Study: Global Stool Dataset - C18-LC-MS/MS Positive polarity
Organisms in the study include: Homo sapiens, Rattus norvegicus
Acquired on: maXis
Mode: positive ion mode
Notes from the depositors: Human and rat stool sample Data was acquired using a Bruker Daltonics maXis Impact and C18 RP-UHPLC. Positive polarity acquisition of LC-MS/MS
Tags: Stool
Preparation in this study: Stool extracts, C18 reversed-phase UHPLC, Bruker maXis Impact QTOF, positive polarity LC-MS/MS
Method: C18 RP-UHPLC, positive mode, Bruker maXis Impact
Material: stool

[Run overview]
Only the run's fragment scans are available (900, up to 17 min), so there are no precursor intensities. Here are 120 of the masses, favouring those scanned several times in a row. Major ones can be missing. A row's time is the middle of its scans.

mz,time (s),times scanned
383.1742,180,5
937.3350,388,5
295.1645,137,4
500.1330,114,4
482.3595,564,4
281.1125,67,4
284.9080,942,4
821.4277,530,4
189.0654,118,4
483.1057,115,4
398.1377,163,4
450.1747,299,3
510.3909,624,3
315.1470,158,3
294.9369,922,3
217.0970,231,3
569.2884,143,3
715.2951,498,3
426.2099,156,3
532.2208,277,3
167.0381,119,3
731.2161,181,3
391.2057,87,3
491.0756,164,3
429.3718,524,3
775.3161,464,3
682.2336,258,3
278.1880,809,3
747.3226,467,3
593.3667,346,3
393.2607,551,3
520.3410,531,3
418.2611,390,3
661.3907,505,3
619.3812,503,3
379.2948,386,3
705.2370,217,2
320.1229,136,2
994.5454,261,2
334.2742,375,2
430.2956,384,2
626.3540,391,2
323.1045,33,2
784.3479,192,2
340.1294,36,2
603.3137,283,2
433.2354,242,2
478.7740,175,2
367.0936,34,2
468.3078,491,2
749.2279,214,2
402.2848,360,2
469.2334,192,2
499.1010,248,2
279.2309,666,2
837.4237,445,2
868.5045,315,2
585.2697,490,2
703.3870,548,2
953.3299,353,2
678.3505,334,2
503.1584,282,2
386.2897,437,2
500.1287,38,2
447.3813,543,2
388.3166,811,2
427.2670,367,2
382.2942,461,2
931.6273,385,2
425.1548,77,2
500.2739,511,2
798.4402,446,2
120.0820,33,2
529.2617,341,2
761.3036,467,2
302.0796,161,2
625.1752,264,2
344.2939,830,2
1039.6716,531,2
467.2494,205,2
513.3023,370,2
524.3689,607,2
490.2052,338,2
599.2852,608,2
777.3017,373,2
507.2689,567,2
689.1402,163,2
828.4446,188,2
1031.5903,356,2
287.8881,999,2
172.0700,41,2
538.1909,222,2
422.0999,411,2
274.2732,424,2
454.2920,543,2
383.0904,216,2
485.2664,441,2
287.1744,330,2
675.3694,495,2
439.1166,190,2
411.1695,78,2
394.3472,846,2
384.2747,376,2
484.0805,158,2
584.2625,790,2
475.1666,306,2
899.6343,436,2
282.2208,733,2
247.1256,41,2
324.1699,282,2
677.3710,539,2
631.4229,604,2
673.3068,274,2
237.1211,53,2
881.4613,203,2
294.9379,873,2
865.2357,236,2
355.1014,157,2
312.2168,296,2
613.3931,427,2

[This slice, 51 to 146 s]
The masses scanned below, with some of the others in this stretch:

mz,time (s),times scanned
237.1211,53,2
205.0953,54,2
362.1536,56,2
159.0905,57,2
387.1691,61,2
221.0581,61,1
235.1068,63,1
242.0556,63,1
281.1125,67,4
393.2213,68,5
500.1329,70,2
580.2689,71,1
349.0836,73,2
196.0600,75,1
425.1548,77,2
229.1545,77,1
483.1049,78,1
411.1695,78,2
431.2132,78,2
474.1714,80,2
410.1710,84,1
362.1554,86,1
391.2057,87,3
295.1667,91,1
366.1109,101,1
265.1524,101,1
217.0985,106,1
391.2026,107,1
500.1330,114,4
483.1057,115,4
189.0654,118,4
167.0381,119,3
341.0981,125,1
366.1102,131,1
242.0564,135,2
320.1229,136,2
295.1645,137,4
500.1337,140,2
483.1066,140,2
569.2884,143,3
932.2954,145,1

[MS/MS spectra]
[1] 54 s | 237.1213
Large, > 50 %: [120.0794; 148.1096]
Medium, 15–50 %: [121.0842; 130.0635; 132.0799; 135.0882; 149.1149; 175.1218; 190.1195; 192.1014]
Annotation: Fragments with one fitting formula: 132.0799 C9H10N+. No formula scored well. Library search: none.

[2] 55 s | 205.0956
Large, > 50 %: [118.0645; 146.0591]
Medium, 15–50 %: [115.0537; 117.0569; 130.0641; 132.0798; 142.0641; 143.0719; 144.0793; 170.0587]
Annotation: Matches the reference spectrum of Tryptophan. Formula C11H12N2O2, ion [M+H]+, structure NC(Cc1c[nH]c2ccccc12)C(=O)O. Class: Organoheterocyclic compounds / Indoles and derivatives.
Peak formulas, by exact mass:
170.0587 C11H8NO+ (H2O + NH3 lost)
146.0591 C9H8NO+ (C2H5NO lost)
144.0793 C10H10N+ (CH3NO2 lost)
143.0719 C10H9N+•
142.0641 C10H8N+ (CH5NO2 lost)
132.0798 C9H10N+ (*Cc1c[nH]c2ccccc12)
130.0641 C9H8N+ indolylmethyl (quinolinium)
118.0645 C8H8N+ (*c1c[nH]c2ccccc12)
117.0569 C8H7N+•
115.0537 C9H7+ (C2H6N2O2 lost)

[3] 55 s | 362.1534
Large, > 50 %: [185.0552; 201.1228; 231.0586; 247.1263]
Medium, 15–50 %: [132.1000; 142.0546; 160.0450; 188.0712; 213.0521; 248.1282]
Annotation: No formula scored well. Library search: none.

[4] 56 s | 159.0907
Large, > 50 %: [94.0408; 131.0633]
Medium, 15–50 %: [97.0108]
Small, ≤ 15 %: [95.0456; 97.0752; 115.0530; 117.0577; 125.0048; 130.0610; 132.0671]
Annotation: Tentative composition C10H11N2+. This scan alone may not settle the call. Much of the strong signal is not assigned to this ion.

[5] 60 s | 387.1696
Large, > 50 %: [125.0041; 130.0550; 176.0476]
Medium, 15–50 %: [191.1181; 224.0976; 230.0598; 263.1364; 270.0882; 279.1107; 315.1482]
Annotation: Formula candidates: C16H27N4O5S+ 0.11. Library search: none.

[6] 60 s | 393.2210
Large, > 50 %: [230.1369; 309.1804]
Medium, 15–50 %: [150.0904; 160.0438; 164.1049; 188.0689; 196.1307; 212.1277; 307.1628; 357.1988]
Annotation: Tentative composition C17H33N2O8+. This scan alone may not settle the call.

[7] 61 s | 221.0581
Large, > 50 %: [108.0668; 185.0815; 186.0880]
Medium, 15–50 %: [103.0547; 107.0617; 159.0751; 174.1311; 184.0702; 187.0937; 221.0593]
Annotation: Ion formula C10H10ClN4+; adduct and structure open. This scan alone may not settle the call.

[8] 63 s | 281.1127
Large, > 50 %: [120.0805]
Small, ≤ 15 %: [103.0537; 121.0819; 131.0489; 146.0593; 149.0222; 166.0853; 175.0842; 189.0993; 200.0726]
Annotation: [M+H]+ of C13H16N2O5; best candidate, uncertain: beta-aspartyl-phenylalanine, NC(CC(=O)NC(Cc1ccccc1)C(=O)O)C(=O)O.
Peak formulas, by exact mass:
166.0853 C9H12NO2+ (C4H5NO3 lost)
146.0593 C9H8NO+ (C4H9NO4 lost)
131.0489 C9H7O+ (C4H10N2O4 lost)
120.0805 C8H10N+ (C5H7NO5 lost)
103.0537 C8H7+ (C5H10N2O5 lost)
Possible structures for C13H16N2O5 [M+H]+ (probability):
beta-aspartyl-phenylalanine, NC(CC(=O)NC(Cc1ccccc1)C(=O)O)C(=O)O: 51%
Asp-Phe, NC(CC(=O)O)C(=O)NC(Cc1ccccc1)C(=O)O: 6%
not listed: 43%

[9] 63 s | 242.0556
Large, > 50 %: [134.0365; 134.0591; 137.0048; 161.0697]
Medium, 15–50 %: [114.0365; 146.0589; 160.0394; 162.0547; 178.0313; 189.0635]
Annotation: No formula scored well. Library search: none.

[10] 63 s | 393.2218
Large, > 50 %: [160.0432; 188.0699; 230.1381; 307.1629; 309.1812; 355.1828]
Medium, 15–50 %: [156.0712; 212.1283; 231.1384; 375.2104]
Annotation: Ion formula C17H33N2O8+; adduct and structure open. This scan alone may not settle the call.

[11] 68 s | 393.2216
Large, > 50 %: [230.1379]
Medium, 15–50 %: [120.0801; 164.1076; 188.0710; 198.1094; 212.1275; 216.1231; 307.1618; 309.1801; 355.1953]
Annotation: Ion formula C17H33N2O8+; adduct and structure open. This scan alone may not settle the call.

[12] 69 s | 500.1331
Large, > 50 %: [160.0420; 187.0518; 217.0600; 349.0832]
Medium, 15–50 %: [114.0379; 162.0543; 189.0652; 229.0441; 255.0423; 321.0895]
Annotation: Formula candidates: C20H26N3O10S+ 0.56. If right, neutral C20H25N3O10S, [M+H]+. If C20H26N3O10S+: assigned product ions: 349.0832 C16H17N2O5S+, 321.0895 C15H17N2O4S+, 229.0441 C8H9N2O6+, 217.0600 C11H9N2O3+, 189.0652 C10H9N2O2+, 162.0543 C9H8NO2+, 160.0420 C6H10NO2S+. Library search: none.

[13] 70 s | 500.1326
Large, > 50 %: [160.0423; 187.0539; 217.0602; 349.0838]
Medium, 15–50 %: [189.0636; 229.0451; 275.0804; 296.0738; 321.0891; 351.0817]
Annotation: No formula scored well. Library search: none.

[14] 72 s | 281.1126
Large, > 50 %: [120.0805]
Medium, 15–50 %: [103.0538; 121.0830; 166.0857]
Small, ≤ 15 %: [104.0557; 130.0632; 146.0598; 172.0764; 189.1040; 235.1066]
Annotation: [M+H]+ of C13H16N2O5; best candidate, uncertain: beta-aspartyl-phenylalanine, NC(CC(=O)NC(Cc1ccccc1)C(=O)O)C(=O)O.
Peak formulas, by exact mass:
235.1066 C12H15N2O3+ (CH2O2 lost)
166.0857 C9H12NO2+ (C4H5NO3 lost)
146.0598 C9H8NO+ (C4H9NO4 lost)
120.0805 C8H10N+ (C5H7NO5 lost)
103.0538 C8H7+ (C5H10N2O5 lost)
Possible structures for C13H16N2O5 [M+H]+ (probability):
beta-aspartyl-phenylalanine, NC(CC(=O)NC(Cc1ccccc1)C(=O)O)C(=O)O: 52%
Asp-Phe, NC(CC(=O)O)C(=O)NC(Cc1ccccc1)C(=O)O: 6%
not listed: 42%

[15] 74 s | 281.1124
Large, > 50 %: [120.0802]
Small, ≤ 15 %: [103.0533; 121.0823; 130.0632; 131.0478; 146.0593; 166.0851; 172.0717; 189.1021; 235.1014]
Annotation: [M+H]+ of C13H16N2O5; best candidate, uncertain: beta-aspartyl-phenylalanine, NC(CC(=O)NC(Cc1ccccc1)C(=O)O)C(=O)O.
Peak formulas, by exact mass:
189.1021 C11H13N2O+ (C2H4O4 lost)
166.0851 C9H12NO2+ (C4H5NO3 lost)
146.0593 C9H8NO+ (C4H9NO4 lost)
131.0478 C9H7O+ (C4H10N2O4 lost)
120.0802 C8H10N+ (C5H7NO5 lost)
103.0533 C8H7+ (C5H10N2O5 lost)
Possible structures for C13H16N2O5 [M+H]+ (probability):
beta-aspartyl-phenylalanine, NC(CC(=O)NC(Cc1ccccc1)C(=O)O)C(=O)O: 52%
Asp-Phe, NC(CC(=O)O)C(=O)NC(Cc1ccccc1)C(=O)O: 6%
not listed: 42%

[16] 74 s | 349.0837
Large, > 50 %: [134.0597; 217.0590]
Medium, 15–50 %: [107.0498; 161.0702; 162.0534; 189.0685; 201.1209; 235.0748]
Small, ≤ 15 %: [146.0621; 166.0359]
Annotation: No formula scored well. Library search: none.

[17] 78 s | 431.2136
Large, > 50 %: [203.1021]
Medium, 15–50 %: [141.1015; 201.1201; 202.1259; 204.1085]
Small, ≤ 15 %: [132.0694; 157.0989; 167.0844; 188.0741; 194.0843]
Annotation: Likely formula C18H30N4O8 ([M+H]+, ion C18H31N4O8+). This scan alone may not settle the call.
Peak formulas, by exact mass:
203.1021 C8H15N2O4+
167.0844 C13H11+
141.1015 C7H13N2O+

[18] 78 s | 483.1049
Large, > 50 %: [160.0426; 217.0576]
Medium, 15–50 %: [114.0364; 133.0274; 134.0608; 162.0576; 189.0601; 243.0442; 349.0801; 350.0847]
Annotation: No formula scored well. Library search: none.

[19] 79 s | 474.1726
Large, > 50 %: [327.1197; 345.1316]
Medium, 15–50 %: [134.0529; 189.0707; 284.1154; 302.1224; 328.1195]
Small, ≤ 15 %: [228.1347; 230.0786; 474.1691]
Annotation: [M+H]+ of C20H23N7O7; probably Folinic acid, Nc1nc(=O)c2c([nH]1)NCC(CNc1ccc(C(=O)NC(CCC(=O)O)C(=O)O)cc1)N2C=O or a near isomer.
Peak formulas, by exact mass:
474.1691 precursor
328.1195 C19H14N5O+
284.1154 C16H16N2O3+•
230.0786 C9H8N7O+
Possible structures for C20H23N7O7 [M+H]+ (probability):
Folinic acid, Nc1nc(=O)c2c([nH]1)NCC(CNc1ccc(C(=O)NC(CCC(=O)O)C(=O)O)cc1)N2C=O: 44%
10-Formyltetrahydrofolate, Nc1nc2c(c(=O)[nH]1)NC(CN(C=O)c1ccc(C(=O)NC(CCC(=O)O)C(=O)O)cc1)CN2: 19%
CN1C(=O)c2nc(N)nc(=O)n2CC1CNc1ccc(C(=O)NC(CCC(=O)O)C(=O)O)cc1: 18%
Nc1nc(O)c2c(n1)NC(CNc1ccc(C(=O)NC(CCC(=O)O)C(=O)O)cc1)CN2C=O: 4%
not listed: 15%

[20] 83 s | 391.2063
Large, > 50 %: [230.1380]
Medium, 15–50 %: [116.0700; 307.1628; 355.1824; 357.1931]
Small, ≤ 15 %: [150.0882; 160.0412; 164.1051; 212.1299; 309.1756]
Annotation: Likely formula C17H30N2O8 ([M+H]+, ion C17H31N2O8+). Likely class: Carboxylic acids and derivatives. This scan alone may not settle the call.
Peak formulas, by exact mass:
307.1628 C16H23N2O4+
230.1380 C11H20NO4+ (C6H11NO4 lost)
212.1299 C14H16N2+•
116.0700 C5H10NO2+
Possible structures for C17H30N2O8 [M+H]+ (probability):
CC(C)CC(NCC(=O)C(O)C(O)C(O)CO)C(=O)N1CCCC1C(=O)O (in silico): 10%
CCC(C)C(NCC(=O)C(O)C(O)C(O)CO)C(=O)N1CCCC1C(=O)O (in silico): 3%
not listed: 87%

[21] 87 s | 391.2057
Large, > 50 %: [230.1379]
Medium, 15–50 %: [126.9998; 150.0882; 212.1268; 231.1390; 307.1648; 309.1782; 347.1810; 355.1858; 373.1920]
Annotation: Likely formula C17H30N2O8 ([M+H]+, ion C17H31N2O8+). Likely class: Carboxylic acids and derivatives. This scan alone may not settle the call.
Peak formulas, by exact mass:
355.1858 C17H27N2O6+ (2 H2O lost)
347.1810 C15H27N2O7+ (C2H4O lost)
309.1782 C16H25N2O4+
307.1648 C16H23N2O4+
230.1379 C11H20NO4+ (C6H11NO4 lost)
212.1268 C11H18NO3+ (C6H13NO5 lost)
Possible structures for C17H30N2O8 [M+H]+ (probability):
CC(C)CC(NCC(=O)C(O)C(O)C(O)CO)C(=O)N1CCCC1C(=O)O (in silico): 14%
not listed: 86%

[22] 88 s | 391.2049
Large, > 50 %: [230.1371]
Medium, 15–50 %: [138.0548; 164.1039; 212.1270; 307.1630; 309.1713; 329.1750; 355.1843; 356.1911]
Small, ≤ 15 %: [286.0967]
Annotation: Likely formula C17H30N2O8 ([M+H]+, ion C17H31N2O8+). Likely class: Carboxylic acids and derivatives.
Peak formulas, by exact mass:
356.1911 C17H28N2O6+•
355.1843 C17H27N2O6+ (2 H2O lost)
307.1630 C16H23N2O4+
230.1371 C11H20NO4+ (C6H11NO4 lost)
212.1270 C11H18NO3+ (C6H13NO5 lost)
138.0548 C7H8NO2+
Possible structures for C17H30N2O8 [M+H]+ (probability):
CC(C)CC(NCC(=O)C(O)C(O)C(O)CO)C(=O)N1CCCC1C(=O)O (in silico): 17%
CCC(C)C(NCC(=O)C(O)C(O)C(O)CO)C(=O)N1CCCC1C(=O)O (in silico): 3%
not listed: 80%

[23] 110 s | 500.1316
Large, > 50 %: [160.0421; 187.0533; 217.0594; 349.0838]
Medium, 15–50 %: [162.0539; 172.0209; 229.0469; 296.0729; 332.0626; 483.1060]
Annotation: Formula candidates: C20H26N3O10S+ 0.46. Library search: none.

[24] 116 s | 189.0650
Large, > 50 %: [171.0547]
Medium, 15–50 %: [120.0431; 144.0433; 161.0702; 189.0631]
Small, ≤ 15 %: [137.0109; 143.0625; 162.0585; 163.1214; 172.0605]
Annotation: Likely formula C10H8N2O2 ([M+H]+, ion C10H9N2O2+).
Peak formulas, by exact mass:
189.0631 precursor
171.0547 C10H7N2O+ (H2O lost)
161.0702 C9H9N2O+ (CO lost)
144.0433 C9H6NO+ (CH3NO lost)
120.0431 C7H6NO+ (C3H3NO lost)
Possible structures for C10H8N2O2 [M+H]+ (probability):
6-(6-oxo-1H-pyridin-2-yl)-1H-pyridin-2-one, O=c1cccc(-c2cccc(=O)[nH]2)[nH]1: 14%
not listed: 86%

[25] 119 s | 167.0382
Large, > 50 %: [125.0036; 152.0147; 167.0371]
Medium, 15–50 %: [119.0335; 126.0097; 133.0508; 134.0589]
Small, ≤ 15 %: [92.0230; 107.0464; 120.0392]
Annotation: Ion formula C6H7N4S+; adduct and structure open. Likely class: Imidazopyrimidines.
Peak formulas, by exact mass:
167.0371 precursor
152.0147 C5H4N4S+•
134.0589 C6H6N4+•
133.0508 C6H5N4+ (H2S lost)
125.0036 C4H3N3S+•
92.0230 C4H2N3+ (C2H5NS lost)

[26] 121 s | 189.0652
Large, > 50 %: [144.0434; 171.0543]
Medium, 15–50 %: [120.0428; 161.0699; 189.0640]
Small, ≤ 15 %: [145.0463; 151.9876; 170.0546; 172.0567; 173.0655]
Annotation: Likely formula C10H8N2O2 ([M+H]+, ion C10H9N2O2+). This scan alone may not settle the call.
Peak formulas, by exact mass:
189.0640 precursor
171.0543 C10H7N2O+ (H2O lost)
161.0699 C9H9N2O+ (CO lost)
144.0434 C9H6NO+ (CH3NO lost)
Possible structures for C10H8N2O2 [M+H]+ (probability):
6-(6-oxo-1H-pyridin-2-yl)-1H-pyridin-2-one, O=c1cccc(-c2cccc(=O)[nH]2)[nH]1: 10%
not listed: 90%

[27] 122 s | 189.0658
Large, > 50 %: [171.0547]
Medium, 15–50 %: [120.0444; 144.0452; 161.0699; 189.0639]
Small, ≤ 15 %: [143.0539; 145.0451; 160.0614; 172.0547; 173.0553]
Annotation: Likely formula C10H8N2O2 ([M+H]+, ion C10H9N2O2+). This scan alone may not settle the call.
Peak formulas, by exact mass:
189.0639 precursor
171.0547 C10H7N2O+ (H2O lost)
161.0699 C9H9N2O+ (CO lost)
120.0444 C7H6NO+ (C3H3NO lost)
Possible structures for C10H8N2O2 [M+H]+ (probability):
6-(6-oxo-1H-pyridin-2-yl)-1H-pyridin-2-one, O=c1cccc(-c2cccc(=O)[nH]2)[nH]1: 10%
not listed: 90%

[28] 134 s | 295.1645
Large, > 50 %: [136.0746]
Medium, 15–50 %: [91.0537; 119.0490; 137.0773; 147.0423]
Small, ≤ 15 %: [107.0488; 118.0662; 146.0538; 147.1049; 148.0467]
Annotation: Likely formula C15H22N2O4 ([M+H]+, ion C15H23N2O4+). Likely class: Carboxylic acids and derivatives.
Peak formulas, by exact mass:
136.0746 C8H10NO+ (C7H13NO3 lost)
119.0490 C8H7O+ (C7H16N2O3 lost)
107.0488 C7H7O+ (C8H16N2O3 lost)
91.0537 C7H7+
Possible structures for C15H22N2O4 [M+H]+ (probability):
H-Tyr-Leu-OH, CC(C)CC(NC(=O)C(N)Cc1ccc(O)cc1)C(=O)O: 14%
H-Tyr-Ile-OH, CCC(C)C(NC(=O)C(N)Cc1ccc(O)cc1)C(=O)O: 5%
CCCCC(NC(=O)C(N)Cc1ccc(O)cc1)C(=O)O: 3%
not listed: 78%

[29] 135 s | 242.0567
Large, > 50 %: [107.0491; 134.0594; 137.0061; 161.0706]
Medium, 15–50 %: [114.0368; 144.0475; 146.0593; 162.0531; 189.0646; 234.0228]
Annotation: Fragments with one fitting formula: 107.0491 C7H7O+. No formula scored well. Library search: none.

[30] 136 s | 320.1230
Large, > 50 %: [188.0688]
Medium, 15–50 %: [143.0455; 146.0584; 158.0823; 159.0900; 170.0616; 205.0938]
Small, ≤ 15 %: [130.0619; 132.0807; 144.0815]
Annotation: Ion formula C15H18N3O5+; adduct and structure open. This scan alone may not settle the call.

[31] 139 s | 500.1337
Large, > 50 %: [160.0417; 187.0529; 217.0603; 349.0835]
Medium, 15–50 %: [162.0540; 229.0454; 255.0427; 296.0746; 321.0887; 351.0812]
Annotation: Formula candidates: C20H26N3O10S+ 0.47. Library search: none.

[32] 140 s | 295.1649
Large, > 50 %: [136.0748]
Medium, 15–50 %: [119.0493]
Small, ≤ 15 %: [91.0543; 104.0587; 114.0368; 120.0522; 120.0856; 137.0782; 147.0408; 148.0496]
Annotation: Likely formula C15H22N2O4 ([M+H]+, ion C15H23N2O4+). Likely class: Carboxylic acids and derivatives. This scan alone may not settle the call.
Peak formulas, by exact mass:
136.0748 C8H10NO+ (C7H13NO3 lost)
119.0493 C8H7O+ (C7H16N2O3 lost)
91.0543 C7H7+
Possible structures for C15H22N2O4 [M+H]+ (probability):
2-(6-aminohexanoylamino)-3-(4-hydroxyphenyl)propanoic acid, NCCCCCC(=O)NC(Cc1ccc(O)cc1)C(=O)O: 7%
H-Leu-Tyr-OH, CC(C)CC(N)C(=O)NC(Cc1ccc(O)cc1)C(=O)O: 4%
H-Tyr-Leu-OH, CC(C)CC(NC(=O)C(N)Cc1ccc(O)cc1)C(=O)O: 4%
H-Tyr-Ile-OH, CCC(C)C(NC(=O)C(N)Cc1ccc(O)cc1)C(=O)O: 3%
not listed: 82%

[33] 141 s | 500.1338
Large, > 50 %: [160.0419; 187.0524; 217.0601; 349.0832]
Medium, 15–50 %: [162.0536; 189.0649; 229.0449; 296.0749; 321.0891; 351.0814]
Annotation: Formula candidates: C20H26N3O10S+ 0.20. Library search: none.

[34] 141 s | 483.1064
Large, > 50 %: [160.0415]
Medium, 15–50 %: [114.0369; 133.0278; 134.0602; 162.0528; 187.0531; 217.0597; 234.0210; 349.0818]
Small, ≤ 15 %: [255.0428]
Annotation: Formula candidates: C20H23N2O10S+ 0.26. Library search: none.

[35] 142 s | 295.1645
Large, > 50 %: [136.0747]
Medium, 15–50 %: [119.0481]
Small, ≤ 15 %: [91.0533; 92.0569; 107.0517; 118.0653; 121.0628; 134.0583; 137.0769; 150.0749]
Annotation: [M+H]+ of C15H22N2O4; probably H-Tyr-Leu-OH, CC(C)CC(NC(=O)C(N)Cc1ccc(O)cc1)C(=O)O or a near isomer. Likely class: Carboxylic acids and derivatives. This scan alone may not settle the call.
Peak formulas, by exact mass:
136.0747 C8H10NO+ (C7H13NO3 lost)
119.0481 C8H7O+ (C7H16N2O3 lost)
118.0653 C8H8N+ (C7H15NO4 lost)
91.0533 C7H7+
Possible structures for C15H22N2O4 [M+H]+ (probability):
H-Tyr-Ile-OH, CCC(C)C(NC(=O)C(N)Cc1ccc(O)cc1)C(=O)O: 5%
H-Tyr-Leu-OH, CC(C)CC(NC(=O)C(N)Cc1ccc(O)cc1)C(=O)O: 5%
not listed: 90%

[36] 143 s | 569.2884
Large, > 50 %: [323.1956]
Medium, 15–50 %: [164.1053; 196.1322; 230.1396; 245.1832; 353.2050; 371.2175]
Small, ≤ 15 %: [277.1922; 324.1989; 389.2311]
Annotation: Losses from the precursor: C12H20O10 to 245.1832. No formula scored well. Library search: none.

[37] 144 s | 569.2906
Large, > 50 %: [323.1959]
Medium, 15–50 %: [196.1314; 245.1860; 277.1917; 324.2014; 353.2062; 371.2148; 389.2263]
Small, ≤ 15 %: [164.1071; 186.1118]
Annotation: Losses from the precursor: C6H12O6 to 389.2263, C12H20O10 to 245.1860. Fragments with one fitting formula: 164.1071 C10H14NO+. No formula scored well. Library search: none.

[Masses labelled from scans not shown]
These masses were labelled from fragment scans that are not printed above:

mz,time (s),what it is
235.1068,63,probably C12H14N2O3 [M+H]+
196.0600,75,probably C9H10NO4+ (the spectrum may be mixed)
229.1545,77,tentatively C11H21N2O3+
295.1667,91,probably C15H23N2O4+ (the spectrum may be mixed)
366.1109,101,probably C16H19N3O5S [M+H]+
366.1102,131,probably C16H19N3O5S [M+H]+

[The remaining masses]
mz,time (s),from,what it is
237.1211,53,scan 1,unlabelled
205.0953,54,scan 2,"putatively Tryptophan, C11H12N2O2 [M+H]+"
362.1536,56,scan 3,unlabelled
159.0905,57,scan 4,tentatively C10H11N2+ (the spectrum may be mixed)
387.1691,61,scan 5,unlabelled
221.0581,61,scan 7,probably C10H10ClN4+
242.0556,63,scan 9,unlabelled
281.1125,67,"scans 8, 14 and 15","tentatively beta-aspartyl-phenylalanine, C13H16N2O5 [M+H]+"
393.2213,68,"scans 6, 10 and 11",tentatively C17H33N2O8+
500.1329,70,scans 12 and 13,unlabelled
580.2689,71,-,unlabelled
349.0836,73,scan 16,unlabelled
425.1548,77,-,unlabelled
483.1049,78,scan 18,unlabelled
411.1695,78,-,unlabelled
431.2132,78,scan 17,probably C18H30N4O8 [M+H]+
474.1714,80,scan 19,"likely Folinic acid or an isomer, C20H23N7O7 [M+H]+"
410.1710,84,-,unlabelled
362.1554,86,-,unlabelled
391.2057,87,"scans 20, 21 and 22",probably C17H30N2O8 [M+H]+
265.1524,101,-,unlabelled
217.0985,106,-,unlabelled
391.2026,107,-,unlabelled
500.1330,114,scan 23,unlabelled
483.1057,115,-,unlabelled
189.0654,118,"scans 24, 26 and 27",probably C10H8N2O2 [M+H]+
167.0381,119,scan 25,C6H7N4S+
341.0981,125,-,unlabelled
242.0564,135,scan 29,unlabelled
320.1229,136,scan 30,probably C15H18N3O5+
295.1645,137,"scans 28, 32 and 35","likely H-Tyr-Leu-OH or an isomer, C15H22N2O4 [M+H]+"
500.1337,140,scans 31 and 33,unlabelled
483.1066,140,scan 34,unlabelled
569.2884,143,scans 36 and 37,unlabelled
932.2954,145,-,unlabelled